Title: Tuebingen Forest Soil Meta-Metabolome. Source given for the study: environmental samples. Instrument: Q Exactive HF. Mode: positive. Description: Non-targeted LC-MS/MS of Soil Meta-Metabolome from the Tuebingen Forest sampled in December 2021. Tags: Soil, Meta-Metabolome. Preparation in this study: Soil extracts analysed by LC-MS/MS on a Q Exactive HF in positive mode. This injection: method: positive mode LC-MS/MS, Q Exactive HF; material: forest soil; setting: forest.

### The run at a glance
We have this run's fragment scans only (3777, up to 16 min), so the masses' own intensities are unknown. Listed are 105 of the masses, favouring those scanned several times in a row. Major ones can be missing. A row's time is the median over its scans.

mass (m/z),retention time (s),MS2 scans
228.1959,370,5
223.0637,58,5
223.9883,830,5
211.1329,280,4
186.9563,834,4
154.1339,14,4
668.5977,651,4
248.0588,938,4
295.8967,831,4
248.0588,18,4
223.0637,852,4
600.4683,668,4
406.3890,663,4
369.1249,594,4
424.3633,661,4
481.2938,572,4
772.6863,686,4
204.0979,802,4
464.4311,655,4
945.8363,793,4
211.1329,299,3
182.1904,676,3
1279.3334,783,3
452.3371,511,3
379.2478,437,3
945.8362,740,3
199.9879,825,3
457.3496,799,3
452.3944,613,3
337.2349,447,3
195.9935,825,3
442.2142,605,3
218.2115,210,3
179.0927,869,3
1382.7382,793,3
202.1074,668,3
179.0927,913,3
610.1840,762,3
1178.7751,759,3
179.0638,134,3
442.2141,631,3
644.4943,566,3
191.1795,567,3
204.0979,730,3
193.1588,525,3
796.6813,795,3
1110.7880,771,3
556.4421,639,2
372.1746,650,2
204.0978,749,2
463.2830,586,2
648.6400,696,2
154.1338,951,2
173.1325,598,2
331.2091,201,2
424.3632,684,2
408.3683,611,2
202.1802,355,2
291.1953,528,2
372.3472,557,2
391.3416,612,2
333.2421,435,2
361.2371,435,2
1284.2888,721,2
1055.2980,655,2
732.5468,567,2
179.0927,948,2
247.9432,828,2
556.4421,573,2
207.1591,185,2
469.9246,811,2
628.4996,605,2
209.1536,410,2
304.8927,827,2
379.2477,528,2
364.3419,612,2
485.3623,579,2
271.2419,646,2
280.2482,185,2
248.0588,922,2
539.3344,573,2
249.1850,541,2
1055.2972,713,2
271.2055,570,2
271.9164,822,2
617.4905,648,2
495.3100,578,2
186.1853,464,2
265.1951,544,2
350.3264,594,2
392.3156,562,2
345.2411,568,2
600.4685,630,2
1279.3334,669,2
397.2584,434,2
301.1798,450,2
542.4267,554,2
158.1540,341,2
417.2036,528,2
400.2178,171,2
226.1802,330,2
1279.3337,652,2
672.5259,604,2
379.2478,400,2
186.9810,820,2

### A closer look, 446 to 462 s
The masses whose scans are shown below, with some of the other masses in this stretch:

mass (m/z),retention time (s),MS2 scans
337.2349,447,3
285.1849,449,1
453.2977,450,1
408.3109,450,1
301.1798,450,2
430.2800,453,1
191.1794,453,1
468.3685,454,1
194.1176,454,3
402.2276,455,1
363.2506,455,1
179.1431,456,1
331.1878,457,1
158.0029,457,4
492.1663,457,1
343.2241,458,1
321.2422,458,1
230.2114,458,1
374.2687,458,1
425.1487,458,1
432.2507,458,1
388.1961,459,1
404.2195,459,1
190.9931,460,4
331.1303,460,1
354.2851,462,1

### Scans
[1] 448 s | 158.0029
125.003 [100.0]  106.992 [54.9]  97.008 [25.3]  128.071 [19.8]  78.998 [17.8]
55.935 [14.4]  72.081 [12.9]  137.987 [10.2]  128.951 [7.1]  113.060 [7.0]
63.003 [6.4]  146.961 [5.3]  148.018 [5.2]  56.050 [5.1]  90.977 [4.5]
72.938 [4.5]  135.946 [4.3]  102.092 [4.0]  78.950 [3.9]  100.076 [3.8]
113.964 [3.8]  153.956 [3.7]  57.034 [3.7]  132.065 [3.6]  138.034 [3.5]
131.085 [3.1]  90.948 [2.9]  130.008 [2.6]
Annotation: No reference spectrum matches. Formula: undetermined.

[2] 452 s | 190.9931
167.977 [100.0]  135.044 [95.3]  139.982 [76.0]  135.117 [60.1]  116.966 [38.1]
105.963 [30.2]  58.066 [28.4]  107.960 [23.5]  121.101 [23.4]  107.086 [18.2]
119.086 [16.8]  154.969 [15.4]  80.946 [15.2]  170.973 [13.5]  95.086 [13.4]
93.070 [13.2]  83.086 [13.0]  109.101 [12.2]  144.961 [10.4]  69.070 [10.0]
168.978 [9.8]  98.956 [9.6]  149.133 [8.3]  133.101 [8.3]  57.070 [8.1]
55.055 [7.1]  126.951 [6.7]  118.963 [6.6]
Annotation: Reads as inorganic or metal-containing ion. Confidence 0.80.

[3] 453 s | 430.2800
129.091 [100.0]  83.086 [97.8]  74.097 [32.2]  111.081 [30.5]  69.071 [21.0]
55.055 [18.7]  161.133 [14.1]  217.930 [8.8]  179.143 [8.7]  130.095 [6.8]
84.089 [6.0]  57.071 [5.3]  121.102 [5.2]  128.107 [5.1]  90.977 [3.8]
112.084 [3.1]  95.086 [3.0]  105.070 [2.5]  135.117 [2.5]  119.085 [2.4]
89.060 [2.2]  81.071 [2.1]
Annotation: Best ion formula, uncertain: C22H40NO7+. Confidence 0.84.
Peak assignments:
- 179.143 C12H19O+
- 161.133 C12H17+
- 129.091 C7H13O2+
- 128.107 C7H14NO+
- 121.102 C9H13+
- 111.081 C7H11O+
- 83.086 C6H11+
- 74.097 C4H12N+
- 69.071 C5H9+
- 57.071 C4H9+
- 55.055 C4H7+

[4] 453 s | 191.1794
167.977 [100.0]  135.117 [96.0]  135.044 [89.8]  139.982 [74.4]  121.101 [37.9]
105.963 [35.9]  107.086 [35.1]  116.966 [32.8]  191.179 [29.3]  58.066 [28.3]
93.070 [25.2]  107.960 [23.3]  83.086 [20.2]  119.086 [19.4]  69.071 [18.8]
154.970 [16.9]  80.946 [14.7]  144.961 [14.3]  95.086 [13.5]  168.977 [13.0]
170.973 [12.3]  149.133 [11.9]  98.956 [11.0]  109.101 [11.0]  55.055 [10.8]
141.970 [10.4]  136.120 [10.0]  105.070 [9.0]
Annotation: Best ion formula, uncertain: C14H23+. Some main peaks are unassigned, so the spectrum may be mixed.

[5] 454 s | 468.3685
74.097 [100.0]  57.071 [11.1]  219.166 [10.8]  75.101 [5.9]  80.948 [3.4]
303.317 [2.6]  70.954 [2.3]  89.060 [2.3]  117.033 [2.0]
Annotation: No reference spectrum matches. Tentative formulas, best first: C27H50NO5+, score 0.74. If C27H50NO5+: peaks explained: 74.097 C4H12N+, 57.071 C4H9+.

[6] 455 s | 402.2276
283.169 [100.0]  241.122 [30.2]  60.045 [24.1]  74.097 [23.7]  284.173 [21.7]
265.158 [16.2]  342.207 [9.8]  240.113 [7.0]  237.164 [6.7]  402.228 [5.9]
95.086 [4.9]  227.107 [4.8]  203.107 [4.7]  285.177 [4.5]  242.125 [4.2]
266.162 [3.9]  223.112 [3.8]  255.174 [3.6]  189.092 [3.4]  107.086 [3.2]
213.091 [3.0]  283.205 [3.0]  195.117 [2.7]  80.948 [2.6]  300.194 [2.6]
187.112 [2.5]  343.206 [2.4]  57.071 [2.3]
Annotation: C23H32NO5+; most likely C23H31NO5 as [M+H]+. No structure assigned. Confidence 0.77.
Peak assignments:
- 402.228 C23H32NO5+ (precursor)
- 342.207 C21H28NO3+ (C2H4O2 lost)
- 283.169 C19H23O2+
- 241.122 C16H17O2+
- 237.164 C18H21+
- 227.107 C15H15O2+
- 203.107 C13H15O2+
- 95.086 C7H11+
- 74.097 C4H12N+
- 60.045 C2H6NO+

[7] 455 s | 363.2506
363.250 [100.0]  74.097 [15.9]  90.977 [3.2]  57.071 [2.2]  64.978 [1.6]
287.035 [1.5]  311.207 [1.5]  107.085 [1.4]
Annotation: Composition C20H36NaO4+; not identified further. This scan alone may not settle the call.

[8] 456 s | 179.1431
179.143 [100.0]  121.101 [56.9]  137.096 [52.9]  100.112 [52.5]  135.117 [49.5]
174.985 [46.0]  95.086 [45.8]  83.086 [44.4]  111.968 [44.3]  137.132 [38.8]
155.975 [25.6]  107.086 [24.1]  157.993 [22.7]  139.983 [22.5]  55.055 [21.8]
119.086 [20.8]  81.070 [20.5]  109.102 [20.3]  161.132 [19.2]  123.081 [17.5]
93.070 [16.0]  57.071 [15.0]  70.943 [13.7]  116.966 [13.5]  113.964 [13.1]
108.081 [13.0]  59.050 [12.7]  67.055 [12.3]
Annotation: C12H19O+; most likely C12H18O as [M+H]+. No structure assigned. Confidence 0.83.
Peak assignments:
- 179.143 C12H19O+ (precursor)
- 161.132 C12H17+ (H2O lost)
- 137.132 C10H17+ (C2H2O lost)
- 137.096 C9H13O+ (C3H6 lost)
- 135.117 C10H15+ (C2H4O lost)
- 123.081 C8H11O+ (C4H8 lost)
- 121.101 C9H13+ (C3H6O lost)
- 119.086 C9H11+ (C3H8O lost)
- 109.102 C8H13+ (C4H6O lost)
- 107.086 C8H11+ (C4H8O lost)
- 95.086 C7H11+ (C5H8O lost)
- 93.070 C7H9+ (C5H10O lost)
- 83.086 C6H11+ (C6H8O lost)
- 81.070 C6H9+ (C6H10O lost)
- 67.055 C5H7+
- 59.050 C3H7O+
- 57.071 C4H9+
- 55.055 C4H7+

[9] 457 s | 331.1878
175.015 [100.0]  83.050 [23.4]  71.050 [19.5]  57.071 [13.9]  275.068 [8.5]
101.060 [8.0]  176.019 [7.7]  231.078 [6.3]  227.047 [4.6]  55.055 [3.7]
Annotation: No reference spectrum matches. Formula: undetermined. Low-mass fragments fit 101.060 C5H9O2+, 83.050 C5H7O+, 71.050 C4H7O+.

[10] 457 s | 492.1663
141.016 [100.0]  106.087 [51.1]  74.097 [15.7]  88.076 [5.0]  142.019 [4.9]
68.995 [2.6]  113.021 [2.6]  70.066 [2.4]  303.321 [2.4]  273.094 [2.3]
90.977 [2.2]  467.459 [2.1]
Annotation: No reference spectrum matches. Formula: undetermined. Low-mass fragments fit 106.087 C4H12NO2+, 88.076 C4H10NO+, 74.097 C4H12N+.

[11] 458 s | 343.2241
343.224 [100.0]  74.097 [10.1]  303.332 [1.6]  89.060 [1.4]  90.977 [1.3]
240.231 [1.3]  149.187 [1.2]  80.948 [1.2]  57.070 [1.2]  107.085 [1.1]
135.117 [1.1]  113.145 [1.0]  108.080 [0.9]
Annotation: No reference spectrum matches. Formula: undetermined. Low-mass fragments fit 135.117 C10H15+, 107.085 C8H11+, 89.060 C4H9O2+, 74.097 C4H12N+.

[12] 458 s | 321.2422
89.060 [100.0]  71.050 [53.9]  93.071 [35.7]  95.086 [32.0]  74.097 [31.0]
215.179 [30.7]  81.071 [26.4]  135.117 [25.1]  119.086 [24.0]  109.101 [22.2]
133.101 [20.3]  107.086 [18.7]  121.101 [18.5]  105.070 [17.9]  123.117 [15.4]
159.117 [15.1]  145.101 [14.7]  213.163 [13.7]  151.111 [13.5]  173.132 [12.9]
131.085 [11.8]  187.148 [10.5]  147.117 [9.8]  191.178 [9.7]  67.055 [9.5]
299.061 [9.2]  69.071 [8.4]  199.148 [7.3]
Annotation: C20H33O3+; most likely C20H32O3 as [M+H]+. No structure assigned. Confidence 0.81.
Peak assignments:
- 215.179 C16H23+
- 187.148 C14H19+
- 173.132 C13H17+
- 159.117 C12H15+
- 151.111 C10H15O+
- 147.117 C11H15+
- 145.101 C11H13+
- 135.117 C10H15+
- 133.101 C10H13+
- 131.085 C10H11+
- 123.117 C9H15+
- 121.101 C9H13+
- 119.086 C9H11+
- 109.101 C8H13+
- 107.086 C8H11+
- 105.070 C8H9+
- 95.086 C7H11+
- 93.071 C7H9+
- 81.071 C6H9+
- 71.050 C4H7O+
- 69.071 C5H9+
- 67.055 C5H7+

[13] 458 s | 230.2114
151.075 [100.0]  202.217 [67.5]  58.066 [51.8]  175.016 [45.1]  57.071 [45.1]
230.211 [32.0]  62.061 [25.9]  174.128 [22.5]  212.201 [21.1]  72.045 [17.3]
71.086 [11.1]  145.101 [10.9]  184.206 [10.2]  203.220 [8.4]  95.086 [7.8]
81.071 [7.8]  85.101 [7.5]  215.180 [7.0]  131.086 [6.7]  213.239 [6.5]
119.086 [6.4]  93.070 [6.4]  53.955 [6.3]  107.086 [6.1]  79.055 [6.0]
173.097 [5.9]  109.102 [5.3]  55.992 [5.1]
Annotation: C13H28NO2+; most likely C13H27NO2 as [M+H]+. No structure assigned. Confidence 0.85.
Peak assignments:
- 230.211 C13H28NO2+ (precursor)
- 212.201 C13H26NO+ (H2O lost)
- 202.217 C12H28NO+ (CO lost)
- 184.206 C12H26N+ (CH2O2 lost)
- 119.086 C9H11+
- 109.102 C8H13+
- 107.086 C8H11+
- 95.086 C7H11+
- 93.070 C7H9+
- 85.101 C6H13+
- 81.071 C6H9+
- 79.055 C6H7+
- 72.045 C3H6NO+
- 71.086 C5H11+
- 62.061 C2H8NO+
- 58.066 C3H8N+
- 57.071 C4H9+
Candidates for C13H27NO2 [M+H]+, with the chance of each:
- CCCCCCCCCCN(C=O)CCO (in silico) 15%
- something else 85%

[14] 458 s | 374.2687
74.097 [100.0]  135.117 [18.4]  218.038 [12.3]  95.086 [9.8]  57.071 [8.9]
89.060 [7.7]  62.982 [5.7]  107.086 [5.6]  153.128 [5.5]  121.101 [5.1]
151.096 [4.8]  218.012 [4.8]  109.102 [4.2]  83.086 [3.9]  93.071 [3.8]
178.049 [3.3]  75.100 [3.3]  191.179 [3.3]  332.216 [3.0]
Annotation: Best ion formula, uncertain: C23H36NO3+. Confidence 0.88.
Peak assignments:
- 153.128 C10H17O+
- 135.117 C10H15+
- 121.101 C9H13+
- 109.102 C8H13+
- 107.086 C8H11+
- 95.086 C7H11+
- 74.097 C4H12N+
- 57.071 C4H9+
Candidates for C23H35NO3 [M+H]+, with the chance of each:
- CC(C)CNC(=O)C1CC2C3CCC4OC(=O)C=CC4(C)C3CCC2(C)C1 5%
- CCN(CC)C(=O)C1CCC2C3CCC4OC(=O)C=CC4(C)C3CCC12C 5%
- CCCCCc1cc(O)c(C2C=C(C)CCC2)c(O)c1C(=O)N(CC)CC 4%
- something else 86%

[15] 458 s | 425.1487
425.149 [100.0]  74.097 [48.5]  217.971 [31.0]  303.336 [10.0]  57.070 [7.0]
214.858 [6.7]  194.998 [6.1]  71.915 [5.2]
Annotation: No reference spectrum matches. Formula: undetermined. Low-mass fragments fit 74.097 C4H12N+, 57.070 C4H9+.

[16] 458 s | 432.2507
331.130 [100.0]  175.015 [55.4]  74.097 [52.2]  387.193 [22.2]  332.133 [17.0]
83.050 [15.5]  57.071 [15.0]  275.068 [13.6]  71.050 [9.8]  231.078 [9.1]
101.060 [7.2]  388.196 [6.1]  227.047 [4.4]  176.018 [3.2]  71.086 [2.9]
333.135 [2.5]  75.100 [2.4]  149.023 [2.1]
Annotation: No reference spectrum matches. Formula: undetermined. Mass differences fit C2H7N to 387.193. Low-mass fragments fit 101.060 C5H9O2+, 83.050 C5H7O+, 74.097 C4H12N+, 71.050 C4H7O+.

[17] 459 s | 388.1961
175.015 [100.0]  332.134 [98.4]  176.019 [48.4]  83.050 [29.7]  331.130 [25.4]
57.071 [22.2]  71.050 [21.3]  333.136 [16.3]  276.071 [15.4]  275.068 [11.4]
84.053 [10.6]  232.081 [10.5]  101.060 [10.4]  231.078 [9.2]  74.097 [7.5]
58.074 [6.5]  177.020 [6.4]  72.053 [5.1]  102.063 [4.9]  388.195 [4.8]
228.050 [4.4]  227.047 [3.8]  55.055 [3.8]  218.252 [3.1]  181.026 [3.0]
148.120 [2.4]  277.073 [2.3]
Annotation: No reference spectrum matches. Formula: undetermined. Mass differences fit C4H8 to 332.134. Low-mass fragments fit 101.060 C5H9O2+, 83.050 C5H7O+, 74.097 C4H12N+, 71.050 C4H7O+.

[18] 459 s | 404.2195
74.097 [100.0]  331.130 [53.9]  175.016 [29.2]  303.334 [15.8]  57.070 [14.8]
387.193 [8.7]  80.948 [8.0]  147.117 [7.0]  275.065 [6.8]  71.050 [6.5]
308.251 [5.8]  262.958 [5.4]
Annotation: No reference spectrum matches. Formula: undetermined. Low-mass fragments fit 147.117 C11H15+, 74.097 C4H12N+, 71.050 C4H7O+, 57.070 C4H9+.

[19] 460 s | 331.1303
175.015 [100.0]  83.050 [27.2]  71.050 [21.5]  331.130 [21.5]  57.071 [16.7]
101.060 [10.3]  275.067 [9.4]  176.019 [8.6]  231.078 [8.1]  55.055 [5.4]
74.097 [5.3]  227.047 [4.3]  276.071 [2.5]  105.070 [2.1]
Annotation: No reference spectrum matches. Formula: undetermined. Low-mass fragments fit 101.060 C5H9O2+, 83.050 C5H7O+, 74.097 C4H12N+, 71.050 C4H7O+.

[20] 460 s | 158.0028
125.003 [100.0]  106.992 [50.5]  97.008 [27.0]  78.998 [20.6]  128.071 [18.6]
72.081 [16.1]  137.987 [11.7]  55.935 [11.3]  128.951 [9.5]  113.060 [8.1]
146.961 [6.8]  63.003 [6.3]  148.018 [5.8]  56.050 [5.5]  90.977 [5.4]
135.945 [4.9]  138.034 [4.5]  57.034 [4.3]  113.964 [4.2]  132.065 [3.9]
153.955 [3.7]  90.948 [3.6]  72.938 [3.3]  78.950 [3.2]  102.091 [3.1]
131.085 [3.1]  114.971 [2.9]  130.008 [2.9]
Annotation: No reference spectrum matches. Formula: undetermined.

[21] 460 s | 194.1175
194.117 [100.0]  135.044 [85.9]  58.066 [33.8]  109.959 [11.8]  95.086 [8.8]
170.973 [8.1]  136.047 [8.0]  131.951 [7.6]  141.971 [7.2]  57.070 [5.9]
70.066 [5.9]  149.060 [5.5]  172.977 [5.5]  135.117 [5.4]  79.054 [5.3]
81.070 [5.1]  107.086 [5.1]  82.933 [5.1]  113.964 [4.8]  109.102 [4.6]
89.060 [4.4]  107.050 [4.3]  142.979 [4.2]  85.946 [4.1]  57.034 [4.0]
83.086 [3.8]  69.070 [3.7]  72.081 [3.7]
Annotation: C11H16NO2+; most likely C11H15NO2 as [M+H]+. No structure assigned. Confidence 0.80.
Peak assignments:
- 194.117 C11H16NO2+ (precursor)
- 149.060 C9H9O2+ (C2H7N lost)
- 135.117 C10H15+ (CHNO2 lost)
- 135.044 C8H7O2+ (C3H9N lost)
- 109.102 C8H13+ (C3H3NO2 lost)
- 107.086 C8H11+ (C3H5NO2 lost)
- 107.050 C7H7O+ (C4H9NO lost)
- 95.086 C7H11+ (C4H5NO2 lost)
- 83.086 C6H11+
- 81.070 C6H9+
- 79.054 C6H7+
- 72.081 C4H10N+
- 70.066 C4H8N+
- 69.070 C5H9+
- 58.066 C3H8N+
- 57.070 C4H9+
- 57.034 C3H5O+

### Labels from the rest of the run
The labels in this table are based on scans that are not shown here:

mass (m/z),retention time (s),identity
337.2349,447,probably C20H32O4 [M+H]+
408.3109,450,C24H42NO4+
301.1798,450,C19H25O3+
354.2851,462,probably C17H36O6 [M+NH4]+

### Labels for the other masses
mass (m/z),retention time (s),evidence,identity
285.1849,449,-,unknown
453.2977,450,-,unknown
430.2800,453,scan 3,tentatively C22H40NO7+
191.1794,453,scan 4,tentatively C14H23+ (the spectrum may be mixed)
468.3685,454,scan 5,unknown
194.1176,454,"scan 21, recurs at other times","probably C11H15NO2 [M+H]+ (perhaps background, or a peak's tail)"
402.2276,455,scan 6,probably C23H31NO5 [M+H]+
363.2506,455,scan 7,probably C20H36NaO4+
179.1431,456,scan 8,probably C12H18O [M+H]+
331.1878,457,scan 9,unknown
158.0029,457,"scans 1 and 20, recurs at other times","unknown (perhaps background, or a peak's tail)"
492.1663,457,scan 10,unknown
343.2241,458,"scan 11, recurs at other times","unknown (perhaps background, or a peak's tail)"
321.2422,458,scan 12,probably C20H32O3 [M+H]+
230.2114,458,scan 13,probably C13H27NO2 [M+H]+
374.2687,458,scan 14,tentatively C23H36NO3+
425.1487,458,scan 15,unknown
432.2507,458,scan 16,unknown
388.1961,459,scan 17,unknown
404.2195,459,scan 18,unknown
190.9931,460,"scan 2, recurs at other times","probably an inorganic or metal-containing ion (perhaps background, or a peak's tail)"
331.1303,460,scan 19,unknown